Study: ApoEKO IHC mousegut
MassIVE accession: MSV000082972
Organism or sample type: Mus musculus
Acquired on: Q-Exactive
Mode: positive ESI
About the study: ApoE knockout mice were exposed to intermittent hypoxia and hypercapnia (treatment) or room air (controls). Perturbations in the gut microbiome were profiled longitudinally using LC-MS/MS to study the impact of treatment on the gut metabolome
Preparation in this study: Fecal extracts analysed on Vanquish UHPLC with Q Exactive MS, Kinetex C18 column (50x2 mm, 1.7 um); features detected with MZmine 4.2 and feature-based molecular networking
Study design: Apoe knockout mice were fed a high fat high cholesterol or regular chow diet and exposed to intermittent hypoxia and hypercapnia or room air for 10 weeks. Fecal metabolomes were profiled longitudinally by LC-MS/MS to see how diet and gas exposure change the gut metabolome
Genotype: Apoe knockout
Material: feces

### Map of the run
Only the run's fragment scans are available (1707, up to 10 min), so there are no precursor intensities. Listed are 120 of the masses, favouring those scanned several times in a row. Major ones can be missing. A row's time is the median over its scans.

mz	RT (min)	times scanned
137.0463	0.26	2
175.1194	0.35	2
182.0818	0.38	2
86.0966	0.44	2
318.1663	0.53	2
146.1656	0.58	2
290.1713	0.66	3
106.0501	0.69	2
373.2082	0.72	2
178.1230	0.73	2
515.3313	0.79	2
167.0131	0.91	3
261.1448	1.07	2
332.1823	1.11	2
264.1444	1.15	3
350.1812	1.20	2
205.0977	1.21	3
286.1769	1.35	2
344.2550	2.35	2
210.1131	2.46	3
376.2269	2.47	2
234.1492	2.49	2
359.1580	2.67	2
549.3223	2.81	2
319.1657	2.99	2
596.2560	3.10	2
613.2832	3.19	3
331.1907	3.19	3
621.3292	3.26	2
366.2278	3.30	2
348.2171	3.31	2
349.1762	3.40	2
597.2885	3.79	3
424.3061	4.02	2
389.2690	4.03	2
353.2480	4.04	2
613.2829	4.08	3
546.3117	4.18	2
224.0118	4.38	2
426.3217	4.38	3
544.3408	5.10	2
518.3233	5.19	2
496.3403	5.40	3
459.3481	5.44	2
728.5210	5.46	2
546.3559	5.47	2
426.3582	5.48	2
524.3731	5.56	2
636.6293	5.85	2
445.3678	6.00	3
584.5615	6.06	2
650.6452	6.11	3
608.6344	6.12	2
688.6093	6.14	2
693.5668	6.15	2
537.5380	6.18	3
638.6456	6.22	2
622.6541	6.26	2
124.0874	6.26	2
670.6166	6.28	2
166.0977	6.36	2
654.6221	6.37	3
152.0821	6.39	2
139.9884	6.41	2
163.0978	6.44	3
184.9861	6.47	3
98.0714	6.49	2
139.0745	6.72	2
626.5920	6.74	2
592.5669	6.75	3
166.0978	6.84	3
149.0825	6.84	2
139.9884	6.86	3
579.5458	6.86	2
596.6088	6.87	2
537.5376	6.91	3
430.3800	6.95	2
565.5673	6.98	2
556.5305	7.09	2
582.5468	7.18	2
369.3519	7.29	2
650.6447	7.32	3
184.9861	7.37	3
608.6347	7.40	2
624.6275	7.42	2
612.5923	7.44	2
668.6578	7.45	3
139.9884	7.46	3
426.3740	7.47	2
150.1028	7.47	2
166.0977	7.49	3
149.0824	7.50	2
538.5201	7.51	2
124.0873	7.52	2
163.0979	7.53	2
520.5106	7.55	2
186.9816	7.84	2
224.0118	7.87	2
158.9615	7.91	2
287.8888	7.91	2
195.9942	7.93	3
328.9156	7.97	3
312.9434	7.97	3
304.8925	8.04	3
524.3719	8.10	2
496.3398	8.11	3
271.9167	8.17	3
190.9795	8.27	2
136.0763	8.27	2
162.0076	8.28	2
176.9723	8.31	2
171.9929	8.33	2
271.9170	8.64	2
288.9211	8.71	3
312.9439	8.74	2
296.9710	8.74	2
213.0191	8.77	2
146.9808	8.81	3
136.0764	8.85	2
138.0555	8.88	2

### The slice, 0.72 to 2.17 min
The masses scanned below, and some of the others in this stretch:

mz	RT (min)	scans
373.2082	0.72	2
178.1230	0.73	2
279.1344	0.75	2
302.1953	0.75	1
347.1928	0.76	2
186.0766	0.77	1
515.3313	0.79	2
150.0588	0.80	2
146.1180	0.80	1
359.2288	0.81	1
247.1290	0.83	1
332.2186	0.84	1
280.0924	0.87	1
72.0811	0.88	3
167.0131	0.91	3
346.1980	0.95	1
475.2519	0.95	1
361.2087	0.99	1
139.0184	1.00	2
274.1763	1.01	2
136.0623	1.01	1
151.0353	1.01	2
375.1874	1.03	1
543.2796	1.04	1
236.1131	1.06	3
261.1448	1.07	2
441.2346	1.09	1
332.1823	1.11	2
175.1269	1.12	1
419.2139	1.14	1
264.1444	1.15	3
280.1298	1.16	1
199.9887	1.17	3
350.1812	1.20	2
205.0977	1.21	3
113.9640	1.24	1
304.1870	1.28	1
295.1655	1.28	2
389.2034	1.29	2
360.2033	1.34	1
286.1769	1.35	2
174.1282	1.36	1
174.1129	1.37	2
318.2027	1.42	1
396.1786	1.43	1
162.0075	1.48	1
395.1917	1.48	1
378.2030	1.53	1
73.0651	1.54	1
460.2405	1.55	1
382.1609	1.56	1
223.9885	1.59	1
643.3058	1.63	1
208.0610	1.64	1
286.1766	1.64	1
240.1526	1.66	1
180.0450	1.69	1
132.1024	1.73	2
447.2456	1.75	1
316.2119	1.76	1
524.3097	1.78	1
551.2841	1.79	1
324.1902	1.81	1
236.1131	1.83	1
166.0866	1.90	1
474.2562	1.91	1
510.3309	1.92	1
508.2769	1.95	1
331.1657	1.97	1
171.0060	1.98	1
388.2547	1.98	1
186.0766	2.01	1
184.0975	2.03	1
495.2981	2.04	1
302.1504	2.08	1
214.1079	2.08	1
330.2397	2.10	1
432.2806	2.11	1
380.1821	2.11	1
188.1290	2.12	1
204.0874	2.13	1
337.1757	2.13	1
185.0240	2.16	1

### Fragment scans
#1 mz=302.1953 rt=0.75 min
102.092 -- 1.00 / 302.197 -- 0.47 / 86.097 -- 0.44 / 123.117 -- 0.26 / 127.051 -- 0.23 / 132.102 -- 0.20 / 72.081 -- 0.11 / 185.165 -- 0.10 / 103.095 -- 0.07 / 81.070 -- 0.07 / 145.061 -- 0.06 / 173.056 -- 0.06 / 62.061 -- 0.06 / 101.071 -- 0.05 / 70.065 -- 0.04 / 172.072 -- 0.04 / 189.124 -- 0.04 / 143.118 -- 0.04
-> Tentative composition C15H28NO5+. Confidence 0.74.
Peak assignments:
m/z 302.197 C15H28NO5+ precursor
m/z 132.102 C6H14NO2+
m/z 123.117 C9H15+
m/z 102.092 C5H12NO+
m/z 86.097 C5H12N+
m/z 81.070 C6H9+
m/z 72.081 C4H10N+
m/z 70.065 C4H8N+
m/z 62.061 C2H8NO+
Ranked candidates for C15H27NO5 [M+H]+:
CC1(C)CC(OC(=O)CCC(=O)O)CC(C)(C)N1CCO: 0.17
CCON1C(C)(C)CC(OC(=O)CCC(=O)O)CC1(C)C: 0.05
none of these: 0.78

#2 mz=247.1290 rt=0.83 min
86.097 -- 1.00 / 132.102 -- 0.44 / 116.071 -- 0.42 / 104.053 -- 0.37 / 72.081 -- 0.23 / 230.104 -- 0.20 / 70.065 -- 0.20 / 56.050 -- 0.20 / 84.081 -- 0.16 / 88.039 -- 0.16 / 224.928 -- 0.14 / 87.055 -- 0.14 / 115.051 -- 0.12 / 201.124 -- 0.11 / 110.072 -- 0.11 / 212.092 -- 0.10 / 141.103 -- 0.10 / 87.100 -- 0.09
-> Tentatively Asp-Ile, CCC(C)C(NC(=O)C(N)CC(=O)O)C(=O)O or a related isomer (C10H18N2O5, [M+H]+). Confidence 0.59. Likely class: Carboxylic acids and derivatives.
Peak assignments:
m/z 230.104 C10H16NO5+ (loss of NH3)
m/z 212.092 C10H14NO4+ (loss of H2O + NH3)
m/z 201.124 C9H17N2O3+ (loss of CH2O2)
m/z 141.103 C7H13N2O+
m/z 132.102 C6H14NO2+
m/z 116.071 C5H10NO2+
m/z 115.051 C4H7N2O2+
m/z 88.039 C3H6NO2+
m/z 87.055 C3H7N2O+
m/z 86.097 C5H12N+
m/z 84.081 C5H10N+
m/z 72.081 C4H10N+
m/z 70.065 C4H8N+
m/z 56.050 C3H6N+

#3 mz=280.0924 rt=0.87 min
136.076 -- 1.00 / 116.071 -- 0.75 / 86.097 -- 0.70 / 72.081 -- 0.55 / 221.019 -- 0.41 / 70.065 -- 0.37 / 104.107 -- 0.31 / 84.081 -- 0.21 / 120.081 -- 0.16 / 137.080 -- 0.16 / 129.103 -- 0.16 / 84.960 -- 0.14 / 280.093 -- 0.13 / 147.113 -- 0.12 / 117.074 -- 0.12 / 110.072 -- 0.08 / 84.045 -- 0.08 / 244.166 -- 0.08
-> Mass differences fit C3H9N to 221.019. Low-mass fragments fit 136.076 C8H10NO+, 129.103 C6H13N2O+, 120.081 C8H10N+, 116.071 C5H10NO2+, 110.072 C5H8N3+, 86.097 C5H12N+, 84.081 C5H10N+, 84.045 C4H6NO+, 72.081 C4H10N+, 70.065 C4H8N+. Tentative formulas, best first: C8H20NNaO6P+, score 0.47. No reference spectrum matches.

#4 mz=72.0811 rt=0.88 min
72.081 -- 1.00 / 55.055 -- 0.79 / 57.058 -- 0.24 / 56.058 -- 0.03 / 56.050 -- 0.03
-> Tentative composition C4H10N+. Possibly formed in the source. Confidence 0.87.
Peak assignments:
m/z 72.081 C4H10N+ precursor
m/z 55.055 C4H7+ (loss of NH3)

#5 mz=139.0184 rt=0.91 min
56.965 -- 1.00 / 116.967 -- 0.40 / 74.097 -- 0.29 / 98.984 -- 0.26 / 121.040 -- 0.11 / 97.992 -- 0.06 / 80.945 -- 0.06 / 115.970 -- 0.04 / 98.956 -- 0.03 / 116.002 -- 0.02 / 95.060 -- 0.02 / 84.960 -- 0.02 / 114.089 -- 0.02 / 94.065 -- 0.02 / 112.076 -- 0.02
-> Reads as calcium adduct ion (CaC4H7N2O+). Confidence 0.55.

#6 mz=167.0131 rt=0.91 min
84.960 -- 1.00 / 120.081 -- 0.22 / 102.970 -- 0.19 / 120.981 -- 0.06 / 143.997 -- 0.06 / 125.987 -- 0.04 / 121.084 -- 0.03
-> Reads as calcium adduct ion (CaC5H7N2O2+). Confidence 0.86.

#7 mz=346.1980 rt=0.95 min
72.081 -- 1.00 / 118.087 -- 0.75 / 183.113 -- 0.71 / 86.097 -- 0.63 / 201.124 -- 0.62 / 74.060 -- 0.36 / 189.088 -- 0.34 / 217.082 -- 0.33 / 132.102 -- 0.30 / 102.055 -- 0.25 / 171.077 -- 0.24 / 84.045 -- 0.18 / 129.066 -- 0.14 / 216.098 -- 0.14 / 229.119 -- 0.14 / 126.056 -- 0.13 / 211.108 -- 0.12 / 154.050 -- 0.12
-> Tentatively Glu-Val-Val, CC(C)C(NC(=O)C(NC(=O)C(N)CCC(=O)O)C(C)C)C(=O)O or a related isomer (C15H27N3O6, [M+H]+). Confidence 0.51.
Peak assignments:
m/z 229.119 C10H17N2O4+
m/z 217.082 C8H13N2O5+
m/z 216.098 C8H14N3O4+
m/z 211.108 C10H15N2O3+
m/z 201.124 C9H17N2O3+
m/z 189.088 C7H13N2O4+
m/z 183.113 C9H15N2O2+
m/z 171.077 C7H11N2O3+
m/z 154.050 C7H8NO3+
m/z 132.102 C6H14NO2+
m/z 129.066 C5H9N2O2+
m/z 126.056 C6H8NO2+
m/z 118.087 C5H12NO2+
m/z 102.055 C4H8NO2+
m/z 86.097 C5H12N+
m/z 84.045 C4H6NO+
m/z 74.060 C3H8NO+
m/z 72.081 C4H10N+
Ranked candidates for C15H27N3O6 [M+H]+:
Glu-Val-Val, CC(C)C(NC(=O)C(NC(=O)C(N)CCC(=O)O)C(C)C)C(=O)O: 0.10
none of these: 0.90

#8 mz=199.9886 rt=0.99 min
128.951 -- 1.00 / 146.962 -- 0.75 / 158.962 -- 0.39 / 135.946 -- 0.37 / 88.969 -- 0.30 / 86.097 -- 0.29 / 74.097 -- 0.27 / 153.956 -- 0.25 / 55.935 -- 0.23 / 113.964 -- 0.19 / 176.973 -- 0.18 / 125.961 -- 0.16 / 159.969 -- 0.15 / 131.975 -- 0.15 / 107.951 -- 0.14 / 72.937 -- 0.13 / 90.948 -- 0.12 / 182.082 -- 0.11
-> Likely inorganic or metal-containing ion. Confidence 0.80.

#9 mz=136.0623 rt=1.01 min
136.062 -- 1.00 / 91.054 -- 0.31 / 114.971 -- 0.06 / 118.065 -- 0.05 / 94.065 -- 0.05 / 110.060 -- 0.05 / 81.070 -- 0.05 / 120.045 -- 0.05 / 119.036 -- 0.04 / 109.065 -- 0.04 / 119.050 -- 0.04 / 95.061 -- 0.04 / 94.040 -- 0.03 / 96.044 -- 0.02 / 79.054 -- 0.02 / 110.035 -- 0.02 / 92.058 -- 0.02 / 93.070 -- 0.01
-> Tentative composition C5H6N5+.

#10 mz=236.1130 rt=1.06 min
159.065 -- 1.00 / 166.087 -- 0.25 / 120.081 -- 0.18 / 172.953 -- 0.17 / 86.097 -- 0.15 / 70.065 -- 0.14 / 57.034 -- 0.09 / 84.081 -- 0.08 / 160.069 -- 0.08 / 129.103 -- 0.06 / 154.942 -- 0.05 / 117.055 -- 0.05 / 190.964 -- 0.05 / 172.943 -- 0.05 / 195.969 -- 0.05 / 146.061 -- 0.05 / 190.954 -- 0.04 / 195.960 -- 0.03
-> Tentatively triacetin, CC(=O)OCC(COC(C)=O)OC(C)=O (C9H14O6, [M+NH4]+). Confidence 0.52.
Peak assignments:
m/z 159.065 C7H11O4+ (loss of C2H7NO2)
m/z 117.055 C5H9O3+
m/z 57.034 C3H5O+
Ranked candidates for C9H14O6 [M+NH4]+:
triacetin, CC(=O)OCC(COC(C)=O)OC(C)=O: 0.52
1,1-diacetyloxypropan-2-yl acetate, CC(=O)OC(C)C(OC(C)=O)OC(C)=O: 0.17
3,3-diacetyloxypropyl acetate, CC(=O)OCCC(OC(C)=O)OC(C)=O: 0.05
2,4-diacetyloxy-3-methylbutanoic acid, CC(=O)OCC(C)C(OC(C)=O)C(=O)O: 0.03
none of these: 0.23

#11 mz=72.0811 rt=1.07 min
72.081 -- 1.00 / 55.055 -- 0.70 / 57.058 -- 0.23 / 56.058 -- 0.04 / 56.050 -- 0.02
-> Tentative composition C4H10N+. Confidence 0.87.
Peak assignments:
m/z 72.081 C4H10N+ precursor
m/z 55.055 C4H7+ (loss of NH3)

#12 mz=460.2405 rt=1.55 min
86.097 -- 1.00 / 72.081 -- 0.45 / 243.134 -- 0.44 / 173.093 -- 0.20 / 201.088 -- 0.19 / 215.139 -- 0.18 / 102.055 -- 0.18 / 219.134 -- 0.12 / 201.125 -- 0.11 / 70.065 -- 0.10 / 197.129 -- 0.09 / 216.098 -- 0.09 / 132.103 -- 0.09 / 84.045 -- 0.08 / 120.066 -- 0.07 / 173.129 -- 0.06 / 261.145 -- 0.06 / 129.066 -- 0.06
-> Ion C19H34N5O8+, likely [M+H]+ of C19H33N5O8; structure open. Confidence 0.84.
Peak assignments:
m/z 261.145 C11H21N2O5+
m/z 243.134 C11H19N2O4+
m/z 219.134 C9H19N2O4+
m/z 216.098 C8H14N3O4+
m/z 215.139 C10H19N2O3+
m/z 201.125 C9H17N2O3+
m/z 201.088 C8H13N2O4+
m/z 197.129 C10H17N2O2+
m/z 173.129 C8H17N2O2+
m/z 173.093 C7H13N2O3+
m/z 132.103 C6H14NO2+
m/z 129.066 C5H9N2O2+
m/z 120.066 C4H10NO3+
m/z 102.055 C4H8NO2+
m/z 86.097 C5H12N+
m/z 84.045 C4H6NO+
m/z 72.081 C4H10N+
m/z 70.065 C4H8N+

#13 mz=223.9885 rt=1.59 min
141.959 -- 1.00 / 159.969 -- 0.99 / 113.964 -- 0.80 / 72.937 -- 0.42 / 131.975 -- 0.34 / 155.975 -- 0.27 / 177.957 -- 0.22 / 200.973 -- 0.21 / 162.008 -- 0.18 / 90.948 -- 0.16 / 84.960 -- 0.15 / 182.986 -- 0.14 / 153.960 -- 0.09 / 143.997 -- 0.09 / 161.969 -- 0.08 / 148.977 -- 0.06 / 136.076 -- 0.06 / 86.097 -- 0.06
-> Likely inorganic or metal-containing ion. Confidence 0.80.

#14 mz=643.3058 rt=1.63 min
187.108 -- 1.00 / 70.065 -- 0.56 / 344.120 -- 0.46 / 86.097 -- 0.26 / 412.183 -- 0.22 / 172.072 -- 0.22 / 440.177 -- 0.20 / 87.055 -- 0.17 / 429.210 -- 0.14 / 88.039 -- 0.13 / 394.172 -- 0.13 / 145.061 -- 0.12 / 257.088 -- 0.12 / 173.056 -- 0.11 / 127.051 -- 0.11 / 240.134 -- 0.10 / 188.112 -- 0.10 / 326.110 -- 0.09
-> Low-mass fragments fit 173.056 C6H9N2O4+, 172.072 C6H10N3O3+, 145.061 C5H9N2O3+, 127.051 C5H7N2O2+, 88.039 C3H6NO2+, 87.055 C3H7N2O+, 86.097 C5H12N+, 70.065 C4H8N+. No confident formula. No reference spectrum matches.

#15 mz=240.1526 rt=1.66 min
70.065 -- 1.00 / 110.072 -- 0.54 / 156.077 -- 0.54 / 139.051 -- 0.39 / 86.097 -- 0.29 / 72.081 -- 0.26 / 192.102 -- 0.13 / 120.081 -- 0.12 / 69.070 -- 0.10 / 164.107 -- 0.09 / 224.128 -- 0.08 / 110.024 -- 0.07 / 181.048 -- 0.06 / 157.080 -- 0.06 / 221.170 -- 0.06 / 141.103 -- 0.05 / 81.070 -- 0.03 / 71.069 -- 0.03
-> Low-mass fragments fit 120.081 C8H10N+, 110.072 C5H8N3+, 86.097 C5H12N+, 72.081 C4H10N+, 70.065 C4H8N+, 69.070 C5H9+. No confident formula. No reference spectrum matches.

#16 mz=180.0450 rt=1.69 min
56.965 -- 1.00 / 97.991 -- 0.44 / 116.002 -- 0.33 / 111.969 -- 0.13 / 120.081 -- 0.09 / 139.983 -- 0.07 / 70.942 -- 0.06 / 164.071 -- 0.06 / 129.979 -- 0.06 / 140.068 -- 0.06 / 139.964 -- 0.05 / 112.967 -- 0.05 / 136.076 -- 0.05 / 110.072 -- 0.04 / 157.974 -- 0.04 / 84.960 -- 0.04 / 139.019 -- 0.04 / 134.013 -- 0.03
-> Reads as calcium adduct ion (CaC6H10N3O+). Confidence 0.52.

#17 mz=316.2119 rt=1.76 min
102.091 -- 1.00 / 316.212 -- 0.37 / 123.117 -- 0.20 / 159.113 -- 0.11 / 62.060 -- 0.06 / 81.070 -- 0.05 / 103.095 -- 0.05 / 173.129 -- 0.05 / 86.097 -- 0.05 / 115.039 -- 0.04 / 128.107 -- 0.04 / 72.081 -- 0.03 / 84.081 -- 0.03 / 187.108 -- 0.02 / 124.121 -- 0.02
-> Ion C16H30NO5+, likely [M+H]+ of C16H29NO5; structure open. Confidence 0.90.
Peak assignments:
m/z 316.212 C16H30NO5+ precursor
m/z 123.117 C9H15+
m/z 102.091 C5H12NO+
m/z 86.097 C5H12N+
m/z 81.070 C6H9+
m/z 62.060 C2H8NO+
Ranked candidates for C16H29NO5 [M+H]+:
COC(=O)CCC(=O)OCCN1C(C)(C)CC(O)CC1(C)C: 0.11
CC1(C)CC(OC(=O)CCCC(=O)O)CC(C)(C)N1CCO (in silico): 0.03
COC(=O)CCC(=O)OC1CC(C)(C)N(CCO)C(C)(C)C1 (in silico): 0.03
none of these: 0.83

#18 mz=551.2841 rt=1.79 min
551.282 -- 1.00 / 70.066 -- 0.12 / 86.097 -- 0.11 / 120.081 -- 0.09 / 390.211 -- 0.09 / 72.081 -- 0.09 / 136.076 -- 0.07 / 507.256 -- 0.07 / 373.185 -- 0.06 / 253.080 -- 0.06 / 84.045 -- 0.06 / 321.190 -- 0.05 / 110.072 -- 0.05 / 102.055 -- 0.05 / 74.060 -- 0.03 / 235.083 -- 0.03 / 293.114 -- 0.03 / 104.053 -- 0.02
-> Tentative composition C28H40N4NaO6+. This ion alone may not settle the call. Confidence 0.59.
Peak assignments:
m/z 551.282 C28H40N4NaO6+ precursor
m/z 373.185 C17H26N4NaO4+
m/z 321.190 C14H26N4NaO3+
m/z 293.114 C14H17N2O5+
m/z 253.080 C9H14N2NaO5+
m/z 235.083 C10H11N4O3+
m/z 136.076 C8H10NO+
m/z 120.081 C8H10N+
m/z 110.072 C5H8N3+
m/z 102.055 C4H8NO2+
m/z 86.097 C5H12N+
m/z 84.045 C4H6NO+
m/z 74.060 C3H8NO+
m/z 72.081 C4H10N+
m/z 70.066 C4H8N+

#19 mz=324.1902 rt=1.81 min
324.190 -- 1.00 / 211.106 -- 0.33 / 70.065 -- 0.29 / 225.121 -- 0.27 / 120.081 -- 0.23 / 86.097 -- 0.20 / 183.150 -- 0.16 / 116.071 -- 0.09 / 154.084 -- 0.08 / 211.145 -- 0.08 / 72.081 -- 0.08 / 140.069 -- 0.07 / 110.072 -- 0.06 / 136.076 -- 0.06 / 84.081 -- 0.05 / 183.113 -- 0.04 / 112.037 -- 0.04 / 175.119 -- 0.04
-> Tentative composition C14H27N3NaO4+. This ion alone may not settle the call. Confidence 0.69.
Peak assignments:
m/z 324.190 C14H27N3NaO4+ precursor
m/z 225.121 C9H18N2NaO3+ (loss of C5H9NO)
m/z 211.145 C11H19N2O2+
m/z 211.106 C8H16N2NaO3+
m/z 183.150 C10H19N2O+
m/z 183.113 C9H15N2O2+
m/z 154.084 C6H13NNaO2+
m/z 140.069 C5H11NNaO2+
m/z 136.076 C8H10NO+
m/z 120.081 C8H10N+
m/z 116.071 C5H10NO2+
m/z 112.037 C3H7NNaO2+
m/z 110.072 C5H8N3+
m/z 86.097 C5H12N+
m/z 84.081 C5H10N+
m/z 72.081 C4H10N+
m/z 70.065 C4H8N+

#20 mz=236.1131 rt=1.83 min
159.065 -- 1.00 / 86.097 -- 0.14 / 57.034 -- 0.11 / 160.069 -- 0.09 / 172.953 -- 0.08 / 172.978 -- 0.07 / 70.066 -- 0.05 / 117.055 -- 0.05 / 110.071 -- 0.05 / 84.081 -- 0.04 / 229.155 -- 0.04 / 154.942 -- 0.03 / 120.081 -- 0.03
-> [M+NH4]+ of C9H14O6, probably triacetin, CC(=O)OCC(COC(C)=O)OC(C)=O. Confidence 0.78.
Peak assignments:
m/z 159.065 C7H11O4+ (loss of C2H7NO2)
m/z 117.055 C5H9O3+
m/z 57.034 C3H5O+
Ranked candidates for C9H14O6 [M+NH4]+:
triacetin, CC(=O)OCC(COC(C)=O)OC(C)=O: 0.78
none of these: 0.22

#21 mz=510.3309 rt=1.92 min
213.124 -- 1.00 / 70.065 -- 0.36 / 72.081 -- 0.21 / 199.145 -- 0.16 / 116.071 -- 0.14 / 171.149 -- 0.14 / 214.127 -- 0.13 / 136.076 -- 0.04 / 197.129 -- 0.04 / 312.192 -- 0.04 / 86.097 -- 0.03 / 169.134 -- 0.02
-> Tentatively CC(C)C(N)C(=O)NC(C(=O)NC(C(=O)N1CCCC1C(=O)N1CCCC1C(=O)O)C(C)C)C(C)C or a related isomer (C25H43N5O6, [M+H]+). Confidence 0.66. Likely class: Polypeptides.
Peak assignments:
m/z 213.124 C10H17N2O3+
m/z 199.145 C10H19N2O2+
m/z 171.149 C9H19N2O+
m/z 136.076 C8H10NO+
m/z 116.071 C5H10NO2+
m/z 72.081 C4H10N+
m/z 70.065 C4H8N+

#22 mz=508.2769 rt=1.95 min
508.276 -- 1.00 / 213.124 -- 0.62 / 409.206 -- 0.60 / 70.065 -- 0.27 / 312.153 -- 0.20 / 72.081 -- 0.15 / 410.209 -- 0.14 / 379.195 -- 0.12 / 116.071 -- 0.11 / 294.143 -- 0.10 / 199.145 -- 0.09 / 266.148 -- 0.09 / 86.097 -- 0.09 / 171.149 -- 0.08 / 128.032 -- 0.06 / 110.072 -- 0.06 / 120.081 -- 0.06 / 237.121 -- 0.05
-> Ion C22H39N5NaO7+, likely [M+Na]+ of C22H39N5O7; structure open. Confidence 0.75.
Peak assignments:
m/z 508.276 C22H39N5NaO7+ precursor
m/z 409.206 C17H30N4NaO6+ (loss of C5H9NO)
m/z 379.195 C16H28N4NaO5+
m/z 312.153 C12H23N3NaO5+
m/z 294.143 C12H21N3NaO4+
m/z 266.148 C11H21N3NaO3+
m/z 237.121 C10H18N2NaO3+
m/z 213.124 C10H17N2O3+
m/z 199.145 C10H19N2O2+
m/z 171.149 C9H19N2O+
m/z 128.032 C3H7NNaO3+
m/z 120.081 C8H10N+
m/z 116.071 C5H10NO2+
m/z 110.072 C5H8N3+
m/z 86.097 C5H12N+
m/z 72.081 C4H10N+
m/z 70.065 C4H8N+

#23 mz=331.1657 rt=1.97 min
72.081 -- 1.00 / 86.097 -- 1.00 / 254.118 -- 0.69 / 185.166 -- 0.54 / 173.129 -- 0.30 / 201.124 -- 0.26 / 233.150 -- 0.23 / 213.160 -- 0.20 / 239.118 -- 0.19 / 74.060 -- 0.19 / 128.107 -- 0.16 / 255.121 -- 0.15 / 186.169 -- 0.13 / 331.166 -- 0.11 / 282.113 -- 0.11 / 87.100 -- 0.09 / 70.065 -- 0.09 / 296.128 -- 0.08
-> Tentatively Phenylalanine, NC(Cc1ccccc1)C(=O)O (C9H11NO2, [2M+H]+). This ion alone may not settle the call. Confidence 0.66.
Peak assignments:
m/z 331.166 C18H23N2O4+ precursor
m/z 296.128 C18H18NO3+ (loss of H2O + NH3)
m/z 282.113 C17H16NO3+
m/z 254.118 C16H16NO2+ (loss of C2H7NO2)
m/z 239.118 C15H15N2O+ (loss of C3H8O3)
m/z 201.124 C9H17N2O3+
m/z 173.129 C8H17N2O2+
m/z 128.107 C7H14NO+
m/z 86.097 C5H12N+
m/z 74.060 C3H8NO+
m/z 72.081 C4H10N+
m/z 70.065 C4H8N+

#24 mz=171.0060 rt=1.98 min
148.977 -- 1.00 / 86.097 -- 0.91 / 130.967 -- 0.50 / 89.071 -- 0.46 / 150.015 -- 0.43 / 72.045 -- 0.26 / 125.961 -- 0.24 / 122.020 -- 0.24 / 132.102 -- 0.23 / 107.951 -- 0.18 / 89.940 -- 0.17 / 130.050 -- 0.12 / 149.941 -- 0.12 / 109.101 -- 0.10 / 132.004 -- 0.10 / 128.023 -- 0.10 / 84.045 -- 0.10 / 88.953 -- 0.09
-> No confident formula. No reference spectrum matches.

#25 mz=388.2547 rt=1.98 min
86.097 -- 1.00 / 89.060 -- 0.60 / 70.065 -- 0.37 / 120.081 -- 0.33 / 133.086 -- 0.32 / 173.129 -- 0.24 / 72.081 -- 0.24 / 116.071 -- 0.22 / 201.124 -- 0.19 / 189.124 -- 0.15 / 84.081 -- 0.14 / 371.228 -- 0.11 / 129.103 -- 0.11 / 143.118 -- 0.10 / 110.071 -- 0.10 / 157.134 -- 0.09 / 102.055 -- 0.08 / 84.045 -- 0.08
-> The ion is C16H38NO9+. A better scan would help confirm this. Confidence 0.93.
Peak assignments:
m/z 371.228 C16H35O9+ (loss of NH3)
m/z 133.086 C6H13O3+
m/z 89.060 C4H9O2+

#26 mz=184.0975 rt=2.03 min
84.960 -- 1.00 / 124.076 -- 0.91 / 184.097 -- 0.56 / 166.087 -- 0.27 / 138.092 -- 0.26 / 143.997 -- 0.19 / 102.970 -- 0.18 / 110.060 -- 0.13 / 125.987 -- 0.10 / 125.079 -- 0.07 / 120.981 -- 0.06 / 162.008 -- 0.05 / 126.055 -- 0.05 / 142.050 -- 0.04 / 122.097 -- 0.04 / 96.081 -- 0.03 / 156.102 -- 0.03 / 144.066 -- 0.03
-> Ion C9H14NO3+, likely [M+H]+ of C9H13NO3; structure open. A better scan would help confirm this. Confidence 0.84.
Peak assignments:
m/z 184.097 C9H14NO3+ precursor
m/z 166.087 C9H12NO2+ (loss of H2O)
m/z 142.050 C6H8NO3+ (loss of C3H6)
m/z 138.092 C8H12NO+ (loss of CH2O2)
m/z 126.055 C6H8NO2+ (loss of C3H6O)
m/z 124.076 C7H10NO+ (loss of C2H4O2)
m/z 122.097 C8H12N+ (loss of CH2O3)
m/z 110.060 C6H8NO+ (loss of C3H6O2)
Ranked candidates for C9H13NO3 [M+H]+:
CC1(C)OC(=O)C2C(=O)NCCC21: 0.06
O=C(O)CC12CCCN1C(=O)CC2 (in silico): 0.04
none of these: 0.90

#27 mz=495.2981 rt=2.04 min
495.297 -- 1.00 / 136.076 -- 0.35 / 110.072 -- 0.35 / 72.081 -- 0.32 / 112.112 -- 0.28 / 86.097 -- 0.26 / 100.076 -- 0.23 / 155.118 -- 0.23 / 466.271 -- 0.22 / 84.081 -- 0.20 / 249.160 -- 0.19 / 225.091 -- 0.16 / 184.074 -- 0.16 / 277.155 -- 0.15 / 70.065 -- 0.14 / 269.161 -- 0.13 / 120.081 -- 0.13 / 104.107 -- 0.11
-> Low-mass fragments fit 155.118 C8H15N2O+, 136.076 C8H10NO+, 120.081 C8H10N+, 112.112 C7H14N+, 110.072 C5H8N3+, 104.107 C5H14NO+, 100.076 C5H10NO+, 86.097 C5H12N+, 84.081 C5H10N+, 72.081 C4H10N+, 70.065 C4H8N+. Tentative formulas, best first: C21H39N10O2S+, score 0.27; C28H39N4O4+, score 0.15. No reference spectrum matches.

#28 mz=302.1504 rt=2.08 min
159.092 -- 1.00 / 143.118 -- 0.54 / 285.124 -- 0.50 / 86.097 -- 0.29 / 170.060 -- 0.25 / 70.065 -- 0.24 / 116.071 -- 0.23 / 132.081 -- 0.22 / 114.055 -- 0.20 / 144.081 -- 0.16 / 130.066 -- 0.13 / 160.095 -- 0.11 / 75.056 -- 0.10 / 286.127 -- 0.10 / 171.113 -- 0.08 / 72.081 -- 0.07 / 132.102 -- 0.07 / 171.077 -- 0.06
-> [M+H]+ of C16H19N3O3; probably trp-pro, NC(Cc1c[nH]c2ccccc12)C(=O)N1CCCC1C(=O)O or a near isomer. Confidence 0.80.
Peak assignments:
m/z 285.124 C16H17N2O3+ (loss of NH3)
m/z 171.113 C8H15N2O2+
m/z 171.077 C7H11N2O3+
m/z 170.060 C11H8NO+
m/z 159.092 C10H11N2+
m/z 144.081 C10H10N+
m/z 143.118 C7H15N2O+
m/z 132.102 C6H14NO2+
m/z 132.081 C9H10N+
m/z 130.066 C9H8N+
m/z 116.071 C5H10NO2+
m/z 114.055 C5H8NO2+
m/z 86.097 C5H12N+
m/z 75.056 C2H7N2O+
m/z 72.081 C4H10N+
m/z 70.065 C4H8N+

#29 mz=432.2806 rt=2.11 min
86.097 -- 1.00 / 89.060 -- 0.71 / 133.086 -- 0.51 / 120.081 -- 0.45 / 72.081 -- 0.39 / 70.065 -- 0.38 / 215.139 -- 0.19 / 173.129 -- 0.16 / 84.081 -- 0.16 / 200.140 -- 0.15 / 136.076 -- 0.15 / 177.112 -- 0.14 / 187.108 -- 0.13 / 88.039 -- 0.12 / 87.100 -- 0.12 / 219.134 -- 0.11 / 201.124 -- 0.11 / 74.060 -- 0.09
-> The ion is C18H42NO10+. Confidence 1.00. Likely class: Organooxygen compounds.
Peak assignments:
m/z 177.112 C8H17O4+
m/z 133.086 C6H13O3+
m/z 89.060 C4H9O2+

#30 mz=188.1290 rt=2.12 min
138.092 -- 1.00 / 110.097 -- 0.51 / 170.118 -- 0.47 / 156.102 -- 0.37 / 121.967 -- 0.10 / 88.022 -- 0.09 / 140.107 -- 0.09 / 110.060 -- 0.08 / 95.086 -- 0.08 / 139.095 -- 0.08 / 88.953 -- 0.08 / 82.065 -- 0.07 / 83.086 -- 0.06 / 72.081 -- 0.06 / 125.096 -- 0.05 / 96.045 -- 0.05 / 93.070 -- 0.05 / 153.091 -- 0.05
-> Ion C9H18NO3+, likely [M+H]+ of C9H17NO3; structure open. Confidence 0.92.
Peak assignments:
m/z 170.118 C9H16NO2+ (loss of H2O)
m/z 156.102 C8H14NO2+ (loss of CH4O)
m/z 153.091 C9H13O2+ (loss of H2O + NH3)
m/z 140.107 C8H14NO+ (loss of CH4O2)
m/z 138.092 C8H12NO+
m/z 125.096 C8H13O+ (loss of CH5NO2)
m/z 110.097 C7H12N+ (loss of C2H6O3)
m/z 110.060 C6H8NO+
m/z 96.045 C5H6NO+
m/z 95.086 C7H11+ (loss of C2H7NO3)
m/z 93.070 C7H9+
m/z 83.086 C6H11+
m/z 82.065 C5H8N+
m/z 72.081 C4H10N+

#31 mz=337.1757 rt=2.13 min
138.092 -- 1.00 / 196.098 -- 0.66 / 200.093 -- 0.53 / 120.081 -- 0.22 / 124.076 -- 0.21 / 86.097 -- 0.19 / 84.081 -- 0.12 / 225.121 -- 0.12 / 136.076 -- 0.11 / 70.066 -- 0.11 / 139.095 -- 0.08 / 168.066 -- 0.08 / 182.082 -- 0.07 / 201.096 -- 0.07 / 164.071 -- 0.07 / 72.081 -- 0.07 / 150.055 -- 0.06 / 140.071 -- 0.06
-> Tentative composition C17H25N2O5+. The call may need more than this one scan. Confidence 0.64.
Peak assignments:
m/z 200.093 C9H14NO4+
m/z 196.098 C10H14NO3+
m/z 182.082 C9H12NO3+
m/z 168.066 C8H10NO3+
m/z 164.071 C9H10NO2+
m/z 150.055 C8H8NO2+
m/z 140.071 C7H10NO2+
m/z 138.092 C8H12NO+
m/z 136.076 C8H10NO+
m/z 124.076 C7H10NO+
m/z 120.081 C8H10N+
m/z 86.097 C5H12N+
m/z 84.081 C5H10N+
m/z 72.081 C4H10N+
m/z 70.066 C4H8N+

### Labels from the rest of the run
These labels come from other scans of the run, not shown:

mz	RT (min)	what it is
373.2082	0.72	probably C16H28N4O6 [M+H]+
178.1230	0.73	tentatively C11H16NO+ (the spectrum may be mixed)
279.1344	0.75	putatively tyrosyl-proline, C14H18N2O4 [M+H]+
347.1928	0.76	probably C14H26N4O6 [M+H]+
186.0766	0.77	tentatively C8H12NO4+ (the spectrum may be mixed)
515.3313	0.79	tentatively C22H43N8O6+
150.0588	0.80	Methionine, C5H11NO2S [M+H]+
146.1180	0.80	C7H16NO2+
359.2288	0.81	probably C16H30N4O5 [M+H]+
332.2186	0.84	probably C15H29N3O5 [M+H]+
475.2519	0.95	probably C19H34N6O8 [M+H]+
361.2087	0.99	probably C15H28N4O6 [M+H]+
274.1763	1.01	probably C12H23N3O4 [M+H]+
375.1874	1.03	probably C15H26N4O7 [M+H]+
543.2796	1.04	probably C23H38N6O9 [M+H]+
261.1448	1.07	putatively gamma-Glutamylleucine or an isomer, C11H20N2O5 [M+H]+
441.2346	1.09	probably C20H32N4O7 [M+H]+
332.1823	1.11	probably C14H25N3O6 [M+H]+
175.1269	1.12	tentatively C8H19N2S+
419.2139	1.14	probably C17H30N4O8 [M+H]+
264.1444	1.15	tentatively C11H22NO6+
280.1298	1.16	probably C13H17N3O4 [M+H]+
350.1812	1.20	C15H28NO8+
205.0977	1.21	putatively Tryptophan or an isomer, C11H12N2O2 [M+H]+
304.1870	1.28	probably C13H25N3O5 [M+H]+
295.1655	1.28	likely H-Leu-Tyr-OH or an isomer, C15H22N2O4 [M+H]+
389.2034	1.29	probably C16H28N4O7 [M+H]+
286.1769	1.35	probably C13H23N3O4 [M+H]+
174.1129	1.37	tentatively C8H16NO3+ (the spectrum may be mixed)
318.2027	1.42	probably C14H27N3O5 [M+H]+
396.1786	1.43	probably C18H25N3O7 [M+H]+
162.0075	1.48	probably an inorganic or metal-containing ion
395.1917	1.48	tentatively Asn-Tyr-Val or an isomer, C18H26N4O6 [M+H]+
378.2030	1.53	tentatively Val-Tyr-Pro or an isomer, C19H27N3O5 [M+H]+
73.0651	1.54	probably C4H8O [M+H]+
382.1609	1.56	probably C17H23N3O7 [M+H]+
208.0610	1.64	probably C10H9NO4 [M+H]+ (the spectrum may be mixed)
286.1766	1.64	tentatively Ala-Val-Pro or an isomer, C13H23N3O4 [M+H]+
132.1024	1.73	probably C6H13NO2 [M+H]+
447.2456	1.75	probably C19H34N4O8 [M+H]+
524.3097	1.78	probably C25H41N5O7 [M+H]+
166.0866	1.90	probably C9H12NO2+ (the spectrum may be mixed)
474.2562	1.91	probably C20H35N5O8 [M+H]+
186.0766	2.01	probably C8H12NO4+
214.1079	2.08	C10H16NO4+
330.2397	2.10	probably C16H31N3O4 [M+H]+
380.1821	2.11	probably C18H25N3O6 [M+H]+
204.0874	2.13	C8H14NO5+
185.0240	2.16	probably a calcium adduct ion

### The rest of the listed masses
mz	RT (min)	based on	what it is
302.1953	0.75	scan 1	tentatively C15H28NO5+
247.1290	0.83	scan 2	tentatively Asp-Ile or an isomer, C10H18N2O5 [M+H]+
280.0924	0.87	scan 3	unknown
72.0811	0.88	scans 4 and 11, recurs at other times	tentatively C4H10N+ (perhaps background, or a peak's tail)
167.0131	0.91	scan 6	probably a calcium adduct ion
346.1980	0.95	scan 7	tentatively Glu-Val-Val or an isomer, C15H27N3O6 [M+H]+
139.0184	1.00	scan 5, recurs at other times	probably a calcium adduct ion (perhaps background, or a peak's tail)
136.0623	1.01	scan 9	tentatively C5H6N5+
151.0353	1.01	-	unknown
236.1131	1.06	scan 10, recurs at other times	tentatively triacetin, C9H14O6 [M+NH4]+ (perhaps background, or a peak's tail)
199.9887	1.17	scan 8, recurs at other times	probably an inorganic or metal-containing ion (perhaps background, or a peak's tail)
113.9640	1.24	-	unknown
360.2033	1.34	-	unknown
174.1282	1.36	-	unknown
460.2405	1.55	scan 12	probably C19H33N5O8 [M+H]+
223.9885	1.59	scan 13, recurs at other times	probably an inorganic or metal-containing ion (perhaps background, or a peak's tail)
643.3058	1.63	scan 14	unknown
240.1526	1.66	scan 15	unknown
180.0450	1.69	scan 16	probably a calcium adduct ion
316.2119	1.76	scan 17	probably C16H29NO5 [M+H]+
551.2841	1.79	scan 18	tentatively C28H40N4NaO6+
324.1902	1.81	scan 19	tentatively C14H27N3NaO4+
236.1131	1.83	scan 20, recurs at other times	likely triacetin, C9H14O6 [M+NH4]+ (perhaps background, or a peak's tail)
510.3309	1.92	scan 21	tentatively CC(C)C(N)C(=O)NC(C(=O)NC(C(=O)N1CCCC1C(=O)N1CCCC1C(=O)O)C(C)C)C(C)C or an isomer, C25H43N5O6 [M+H]+
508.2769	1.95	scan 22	probably C22H39N5O7 [M+Na]+
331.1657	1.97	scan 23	tentatively Phenylalanine, C9H11NO2 [2M+H]+
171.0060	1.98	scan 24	unknown
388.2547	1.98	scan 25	probably C16H38NO9+
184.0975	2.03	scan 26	probably C9H13NO3 [M+H]+
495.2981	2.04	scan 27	unknown
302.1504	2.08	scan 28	likely trp-pro or an isomer, C16H19N3O3 [M+H]+
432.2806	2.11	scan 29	C18H42NO10+
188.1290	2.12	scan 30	probably C9H17NO3 [M+H]+
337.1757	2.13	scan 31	tentatively C17H25N2O5+